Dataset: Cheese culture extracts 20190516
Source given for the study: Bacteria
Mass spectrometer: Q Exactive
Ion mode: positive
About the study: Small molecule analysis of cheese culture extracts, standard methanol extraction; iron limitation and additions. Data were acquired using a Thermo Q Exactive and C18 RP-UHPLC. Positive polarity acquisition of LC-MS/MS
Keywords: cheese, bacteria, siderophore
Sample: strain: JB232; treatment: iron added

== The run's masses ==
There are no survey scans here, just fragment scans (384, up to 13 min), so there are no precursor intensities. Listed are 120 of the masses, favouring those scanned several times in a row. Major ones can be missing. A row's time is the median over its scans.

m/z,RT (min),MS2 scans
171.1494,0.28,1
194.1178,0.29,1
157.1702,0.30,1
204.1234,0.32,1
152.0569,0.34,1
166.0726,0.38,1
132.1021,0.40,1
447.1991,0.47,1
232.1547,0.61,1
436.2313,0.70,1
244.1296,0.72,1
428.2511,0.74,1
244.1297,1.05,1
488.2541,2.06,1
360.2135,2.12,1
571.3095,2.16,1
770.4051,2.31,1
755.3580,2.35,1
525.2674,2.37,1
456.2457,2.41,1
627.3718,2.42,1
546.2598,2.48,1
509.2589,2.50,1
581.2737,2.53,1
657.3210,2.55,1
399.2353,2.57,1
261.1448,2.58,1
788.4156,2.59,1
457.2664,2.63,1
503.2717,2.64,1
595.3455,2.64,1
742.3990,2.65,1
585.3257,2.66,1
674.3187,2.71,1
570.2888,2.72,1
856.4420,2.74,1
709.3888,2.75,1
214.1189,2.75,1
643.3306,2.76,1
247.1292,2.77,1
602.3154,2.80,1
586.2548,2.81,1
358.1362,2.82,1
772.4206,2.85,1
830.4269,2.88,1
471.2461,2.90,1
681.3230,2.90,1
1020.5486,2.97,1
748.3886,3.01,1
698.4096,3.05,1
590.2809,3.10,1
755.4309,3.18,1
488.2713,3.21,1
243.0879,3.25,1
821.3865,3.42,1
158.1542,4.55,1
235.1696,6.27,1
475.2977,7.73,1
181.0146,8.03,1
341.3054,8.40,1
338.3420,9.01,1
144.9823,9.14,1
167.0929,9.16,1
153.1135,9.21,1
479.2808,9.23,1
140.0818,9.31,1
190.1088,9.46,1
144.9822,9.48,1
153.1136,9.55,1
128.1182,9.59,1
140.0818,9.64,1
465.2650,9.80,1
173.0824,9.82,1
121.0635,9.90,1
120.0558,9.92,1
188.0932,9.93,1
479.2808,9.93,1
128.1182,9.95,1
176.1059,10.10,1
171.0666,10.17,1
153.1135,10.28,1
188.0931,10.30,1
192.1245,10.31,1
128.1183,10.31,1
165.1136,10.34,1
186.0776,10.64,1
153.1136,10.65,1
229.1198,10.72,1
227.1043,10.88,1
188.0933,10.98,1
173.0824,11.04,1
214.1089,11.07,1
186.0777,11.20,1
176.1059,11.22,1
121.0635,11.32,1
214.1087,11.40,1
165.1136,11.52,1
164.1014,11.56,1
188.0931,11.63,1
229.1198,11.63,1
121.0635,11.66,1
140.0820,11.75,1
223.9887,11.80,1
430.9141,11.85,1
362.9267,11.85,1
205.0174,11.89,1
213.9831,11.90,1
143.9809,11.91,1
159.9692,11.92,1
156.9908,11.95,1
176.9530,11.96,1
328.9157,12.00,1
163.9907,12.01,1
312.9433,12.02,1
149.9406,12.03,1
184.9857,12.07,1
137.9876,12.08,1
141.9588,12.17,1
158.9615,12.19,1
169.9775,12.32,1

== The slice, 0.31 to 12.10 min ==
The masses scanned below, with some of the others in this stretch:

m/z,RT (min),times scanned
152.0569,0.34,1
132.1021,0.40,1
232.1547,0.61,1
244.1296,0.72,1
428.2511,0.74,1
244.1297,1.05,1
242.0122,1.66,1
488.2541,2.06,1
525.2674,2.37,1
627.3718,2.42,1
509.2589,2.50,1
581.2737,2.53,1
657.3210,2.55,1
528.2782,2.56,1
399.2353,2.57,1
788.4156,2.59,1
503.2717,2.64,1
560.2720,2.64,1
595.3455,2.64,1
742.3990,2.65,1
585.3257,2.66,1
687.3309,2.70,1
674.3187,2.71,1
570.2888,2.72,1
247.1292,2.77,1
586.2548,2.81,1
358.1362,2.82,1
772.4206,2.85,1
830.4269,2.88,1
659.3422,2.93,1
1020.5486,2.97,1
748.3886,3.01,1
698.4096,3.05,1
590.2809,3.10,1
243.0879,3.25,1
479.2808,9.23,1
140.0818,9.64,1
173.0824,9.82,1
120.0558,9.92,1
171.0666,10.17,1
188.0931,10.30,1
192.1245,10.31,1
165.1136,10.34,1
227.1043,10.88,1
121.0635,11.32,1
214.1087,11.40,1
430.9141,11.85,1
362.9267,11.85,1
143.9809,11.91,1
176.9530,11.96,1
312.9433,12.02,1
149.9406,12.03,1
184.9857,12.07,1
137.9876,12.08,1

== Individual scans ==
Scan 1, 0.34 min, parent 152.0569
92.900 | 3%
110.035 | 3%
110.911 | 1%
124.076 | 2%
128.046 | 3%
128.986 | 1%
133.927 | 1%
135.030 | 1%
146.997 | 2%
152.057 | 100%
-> Precursor loses NH3 to 135.030. Ion formula C5H6N5O+; adduct and structure open.

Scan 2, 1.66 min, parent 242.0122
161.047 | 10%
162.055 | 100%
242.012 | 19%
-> Precursor loses SO3 to 162.055. Ion C9H8NO5S+, likely [M+H]+ of C9H7NO5S; structure open. Estimated probability 0.99.
Chance of each structure for C9H7NO5S [M+H]+:
(8-hydroxyquinolin-5-yl) hydrogen sulfate, O=S(=O)(O)Oc1ccc(O)c2ncccc12 (0.12)
something else (0.88)

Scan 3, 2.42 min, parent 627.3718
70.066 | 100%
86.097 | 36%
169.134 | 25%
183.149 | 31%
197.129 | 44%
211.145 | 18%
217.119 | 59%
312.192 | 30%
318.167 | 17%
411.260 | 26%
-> [M+H]+ of C29H50N6O9; a weak lead is CCC(C)C(NC(=O)C1CCCN1C(=O)C(N)C(C)C)C(=O)NC(C(=O)N1CCCC1C(=O)NC(C(=O)O)C(C)O)C(C)O or something close to it. Estimated probability 0.52. Class: Polypeptides.
Chance of each structure for C29H50N6O9 [M+H]+:
CCC(C)C(NC(=O)C1CCCN1C(=O)C(N)C(C)C)C(=O)NC(C(=O)N1CCCC1C(=O)NC(C(=O)O)C(C)O)C(C)O (0.12)
CC(C)CC(NC(=O)C1CCCN1C(=O)C(N)C(C)C)C(=O)NC(C(=O)N1CCCC1C(=O)NC(C(=O)O)C(C)O)C(C)O (in silico) (0.03)
something else (0.85)

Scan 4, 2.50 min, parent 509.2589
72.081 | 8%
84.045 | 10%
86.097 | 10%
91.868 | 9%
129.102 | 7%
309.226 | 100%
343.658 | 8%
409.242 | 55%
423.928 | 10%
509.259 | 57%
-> Tentative composition C22H38N4NaO8+. This ion alone may not settle the call. Estimated probability 0.71.

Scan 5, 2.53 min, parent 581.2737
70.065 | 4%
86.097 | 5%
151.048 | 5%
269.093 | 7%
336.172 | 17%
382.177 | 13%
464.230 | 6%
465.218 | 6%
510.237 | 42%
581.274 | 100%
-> [M+Na]+ of C24H42N6O7S; a weak lead is CCC(C)C(NC(=O)C1CCCN1C(=O)C(N)CCSC)C(=O)NC(CCC(N)=O)C(=O)NC(C)C(=O)O or something close to it. Estimated probability 0.51. Class: Polypeptides. This ion alone may not settle the call.

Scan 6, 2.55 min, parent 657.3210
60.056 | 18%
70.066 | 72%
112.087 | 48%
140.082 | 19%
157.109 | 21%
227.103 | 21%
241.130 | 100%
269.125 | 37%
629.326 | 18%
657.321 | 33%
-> Precursor loses CO to 629.326. By mass alone: 157.109 C6H13N4O+, 140.082 C6H10N3O+, 112.087 C5H10N3+, 70.066 C4H8N+. Commonly read as 70.066 (proline immonium), though other structures fit. No confident formula. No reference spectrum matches.

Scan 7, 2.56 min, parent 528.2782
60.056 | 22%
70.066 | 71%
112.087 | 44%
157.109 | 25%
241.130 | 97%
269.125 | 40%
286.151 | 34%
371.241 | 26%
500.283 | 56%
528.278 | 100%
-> Precursor loses CO to 500.283. Tentative composition C22H38N7O8+. Estimated probability 0.53.

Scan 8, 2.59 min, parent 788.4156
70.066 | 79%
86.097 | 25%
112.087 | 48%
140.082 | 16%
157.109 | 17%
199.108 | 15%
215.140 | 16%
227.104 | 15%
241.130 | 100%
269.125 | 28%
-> Ion C33H58N9O13+, likely [M+H]+ of C33H57N9O13; structure open. Estimated probability 0.82. Class: Polypeptides.

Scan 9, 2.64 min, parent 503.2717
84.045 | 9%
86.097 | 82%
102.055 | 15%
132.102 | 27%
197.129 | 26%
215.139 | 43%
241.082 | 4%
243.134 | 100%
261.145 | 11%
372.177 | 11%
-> [M+H]+ of C22H38N4O9; a weak lead is CC(C)CC(N)C(=O)NC(CCC(=O)O)C(=O)NC(CCC(=O)O)C(=O)NC(CC(C)C)C(=O)O or something close to it. Estimated probability 0.52. Class: Polypeptides.
Chance of each structure for C22H38N4O9 [M+H]+:
CC(C)CC(N)C(=O)NC(CCC(=O)O)C(=O)NC(CCC(=O)O)C(=O)NC(CC(C)C)C(=O)O (0.34)
something else (0.66)

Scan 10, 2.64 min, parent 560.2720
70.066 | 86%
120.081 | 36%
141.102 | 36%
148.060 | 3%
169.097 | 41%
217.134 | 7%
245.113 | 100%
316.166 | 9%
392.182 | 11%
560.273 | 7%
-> Likely CC(N)C(=O)N1CCCC1C(=O)NC(Cc1ccccc1)C(=O)N1CCCC1C(=O)NC(CCC(=O)O)C(=O)O or a close isomer (C27H37N5O8, [M+H]+). Estimated probability 0.75.

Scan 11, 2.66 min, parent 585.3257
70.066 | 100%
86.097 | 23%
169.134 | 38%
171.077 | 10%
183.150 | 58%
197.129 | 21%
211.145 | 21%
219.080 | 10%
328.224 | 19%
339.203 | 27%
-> [M+H]+ of C26H44N6O9; a weak lead is CC(C)CC(NC(=O)C(NC(=O)C1CCCN1C(=O)C(CCC(=O)O)NC(=O)C(N)CCC(N)=O)C(C)C)C(=O)O or something close to it. Estimated probability 0.51.
Chance of each structure for C26H44N6O9 [M+H]+:
CC(C)CC(NC(=O)C(NC(=O)C1CCCN1C(=O)C(CCC(=O)O)NC(=O)C(N)CCC(N)=O)C(C)C)C(=O)O (0.10)
something else (0.90)

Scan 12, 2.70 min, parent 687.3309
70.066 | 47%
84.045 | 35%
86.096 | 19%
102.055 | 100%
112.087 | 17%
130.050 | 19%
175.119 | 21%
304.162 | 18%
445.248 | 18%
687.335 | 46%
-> By mass alone: 130.050 C5H8NO3+, 102.055 C4H8NO2+, 86.096 C5H12N+, 84.045 C4H6NO+, 70.066 C4H8N+. Commonly read as 86.096 (leucine or isoleucine immonium), 84.045 (glutamate or glutamine fragment), 70.066 (proline immonium), though other structures fit. No confident formula. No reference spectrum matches.

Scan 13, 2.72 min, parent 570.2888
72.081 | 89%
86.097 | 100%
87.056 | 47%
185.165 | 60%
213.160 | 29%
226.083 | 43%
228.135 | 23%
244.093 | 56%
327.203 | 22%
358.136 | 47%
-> Ion C24H40N7O9+, likely [M+H]+ of C24H39N7O9; structure open. Estimated probability 0.82.

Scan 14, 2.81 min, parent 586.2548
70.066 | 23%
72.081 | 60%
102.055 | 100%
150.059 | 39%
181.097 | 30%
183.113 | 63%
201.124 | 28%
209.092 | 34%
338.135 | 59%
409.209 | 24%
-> Tentative composition C25H40N5O9S+. Estimated probability 0.56.
Chance of each structure for C25H39N5O9S [M+H]+:
CSCCC(NC(=O)C(NC(=O)C(CCC(=O)O)NC(=O)C1CCCN1C(=O)C1CCC(=O)N1)C(C)C)C(=O)O (in silico) (0.10)
something else (0.90)

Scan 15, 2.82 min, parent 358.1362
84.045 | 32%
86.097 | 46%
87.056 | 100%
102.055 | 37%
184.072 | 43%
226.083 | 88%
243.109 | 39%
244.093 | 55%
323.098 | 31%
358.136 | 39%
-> By mass alone: 102.055 C4H8NO2+, 87.056 C3H7N2O+, 86.097 C5H12N+, 84.045 C4H6NO+. Commonly read as 84.045 (glutamate or glutamine fragment), though other structures fit. Ranked ion formulas (unconfirmed): C13H20N5O7+ 0.69. If right, neutral C13H19N5O7, [M+H]+. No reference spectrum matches.

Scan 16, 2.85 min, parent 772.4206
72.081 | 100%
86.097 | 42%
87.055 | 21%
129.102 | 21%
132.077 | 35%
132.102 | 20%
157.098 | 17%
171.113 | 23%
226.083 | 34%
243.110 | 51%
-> Ion C33H58N9O12+, likely [M+H]+ of C33H57N9O12; structure open. This scan alone may not settle the call. Estimated probability 0.85.

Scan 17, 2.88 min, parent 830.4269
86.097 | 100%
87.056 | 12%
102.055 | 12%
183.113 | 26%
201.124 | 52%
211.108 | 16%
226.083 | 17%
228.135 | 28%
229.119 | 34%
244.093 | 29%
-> Ion C35H60N9O14+, likely [M+H]+ of C35H59N9O14; structure open. Estimated probability 0.81.

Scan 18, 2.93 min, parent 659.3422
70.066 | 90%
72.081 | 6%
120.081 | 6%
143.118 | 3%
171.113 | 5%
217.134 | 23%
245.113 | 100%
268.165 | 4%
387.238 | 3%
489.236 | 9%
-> Likely CC(NC(=O)C(N)C(C)C)C(=O)N1CCCC1C(=O)NC(Cc1ccccc1)C(=O)N1CCCC1C(=O)NC(CCC(=O)O)C(=O)O or a close isomer (C32H46N6O9, [M+H]+). Estimated probability 0.74. Class: Carboxylic acids and derivatives.

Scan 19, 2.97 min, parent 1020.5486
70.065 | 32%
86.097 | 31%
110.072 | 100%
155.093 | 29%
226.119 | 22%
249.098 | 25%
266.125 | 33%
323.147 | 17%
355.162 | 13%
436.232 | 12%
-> Ion C45H74N13O14+, likely [M+H]+ of C45H73N13O14; structure open. Estimated probability 0.83.

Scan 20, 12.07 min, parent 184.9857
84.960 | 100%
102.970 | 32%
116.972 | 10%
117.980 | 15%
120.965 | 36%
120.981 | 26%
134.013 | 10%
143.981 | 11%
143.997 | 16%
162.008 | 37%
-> Reads as inorganic or metal-containing ion. Estimated probability 0.80.

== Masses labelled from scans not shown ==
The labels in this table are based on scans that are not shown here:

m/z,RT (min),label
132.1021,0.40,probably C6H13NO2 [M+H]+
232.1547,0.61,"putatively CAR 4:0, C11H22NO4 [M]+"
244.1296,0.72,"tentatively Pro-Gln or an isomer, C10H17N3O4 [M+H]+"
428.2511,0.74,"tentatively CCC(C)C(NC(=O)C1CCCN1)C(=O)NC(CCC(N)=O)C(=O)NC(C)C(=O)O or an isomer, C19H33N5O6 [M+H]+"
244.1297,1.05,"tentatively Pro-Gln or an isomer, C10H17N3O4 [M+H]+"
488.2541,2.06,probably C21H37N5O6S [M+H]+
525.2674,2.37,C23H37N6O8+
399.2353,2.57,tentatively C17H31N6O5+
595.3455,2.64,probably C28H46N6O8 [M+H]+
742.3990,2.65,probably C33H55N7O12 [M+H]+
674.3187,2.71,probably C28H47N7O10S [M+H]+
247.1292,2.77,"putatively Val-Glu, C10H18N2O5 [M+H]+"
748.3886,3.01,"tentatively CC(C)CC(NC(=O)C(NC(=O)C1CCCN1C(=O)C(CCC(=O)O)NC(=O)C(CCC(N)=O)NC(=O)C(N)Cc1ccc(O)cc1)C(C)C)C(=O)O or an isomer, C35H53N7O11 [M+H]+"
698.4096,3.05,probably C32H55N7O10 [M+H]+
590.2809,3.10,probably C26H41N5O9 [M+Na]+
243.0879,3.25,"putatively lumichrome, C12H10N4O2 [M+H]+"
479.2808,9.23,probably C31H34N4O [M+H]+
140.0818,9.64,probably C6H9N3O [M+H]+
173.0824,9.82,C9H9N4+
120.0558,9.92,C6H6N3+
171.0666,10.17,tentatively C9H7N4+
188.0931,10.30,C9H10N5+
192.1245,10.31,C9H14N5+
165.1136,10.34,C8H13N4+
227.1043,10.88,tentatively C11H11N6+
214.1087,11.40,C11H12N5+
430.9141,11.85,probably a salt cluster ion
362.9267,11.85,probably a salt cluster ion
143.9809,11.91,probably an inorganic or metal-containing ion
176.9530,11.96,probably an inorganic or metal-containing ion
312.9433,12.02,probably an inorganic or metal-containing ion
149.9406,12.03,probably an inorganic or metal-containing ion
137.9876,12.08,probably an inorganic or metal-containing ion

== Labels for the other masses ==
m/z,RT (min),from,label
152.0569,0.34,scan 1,probably C5H6N5O+
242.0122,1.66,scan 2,probably C9H7NO5S [M+H]+
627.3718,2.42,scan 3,"tentatively CCC(C)C(NC(=O)C1CCCN1C(=O)C(N)C(C)C)C(=O)NC(C(=O)N1CCCC1C(=O)NC(C(=O)O)C(C)O)C(C)O or an isomer, C29H50N6O9 [M+H]+"
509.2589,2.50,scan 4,tentatively C22H38N4NaO8+
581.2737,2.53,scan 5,"tentatively CCC(C)C(NC(=O)C1CCCN1C(=O)C(N)CCSC)C(=O)NC(CCC(N)=O)C(=O)NC(C)C(=O)O or an isomer, C24H42N6O7S [M+Na]+"
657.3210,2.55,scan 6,unknown
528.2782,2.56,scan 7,tentatively C22H38N7O8+
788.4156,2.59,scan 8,probably C33H57N9O13 [M+H]+
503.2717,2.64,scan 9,"tentatively CC(C)CC(N)C(=O)NC(CCC(=O)O)C(=O)NC(CCC(=O)O)C(=O)NC(CC(C)C)C(=O)O or an isomer, C22H38N4O9 [M+H]+"
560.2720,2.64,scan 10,"likely CC(N)C(=O)N1CCCC1C(=O)NC(Cc1ccccc1)C(=O)N1CCCC1C(=O)NC(CCC(=O)O)C(=O)O or an isomer, C27H37N5O8 [M+H]+"
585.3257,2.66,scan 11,"tentatively CC(C)CC(NC(=O)C(NC(=O)C1CCCN1C(=O)C(CCC(=O)O)NC(=O)C(N)CCC(N)=O)C(C)C)C(=O)O or an isomer, C26H44N6O9 [M+H]+"
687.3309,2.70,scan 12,unknown
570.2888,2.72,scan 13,probably C24H39N7O9 [M+H]+
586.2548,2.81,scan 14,tentatively C25H40N5O9S+
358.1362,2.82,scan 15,unknown
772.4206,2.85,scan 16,probably C33H57N9O12 [M+H]+
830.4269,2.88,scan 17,probably C35H59N9O14 [M+H]+
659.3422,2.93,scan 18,"likely CC(NC(=O)C(N)C(C)C)C(=O)N1CCCC1C(=O)NC(Cc1ccccc1)C(=O)N1CCCC1C(=O)NC(CCC(=O)O)C(=O)O or an isomer, C32H46N6O9 [M+H]+"
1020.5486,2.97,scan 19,probably C45H73N13O14 [M+H]+
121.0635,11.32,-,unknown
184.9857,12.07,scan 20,probably an inorganic or metal-containing ion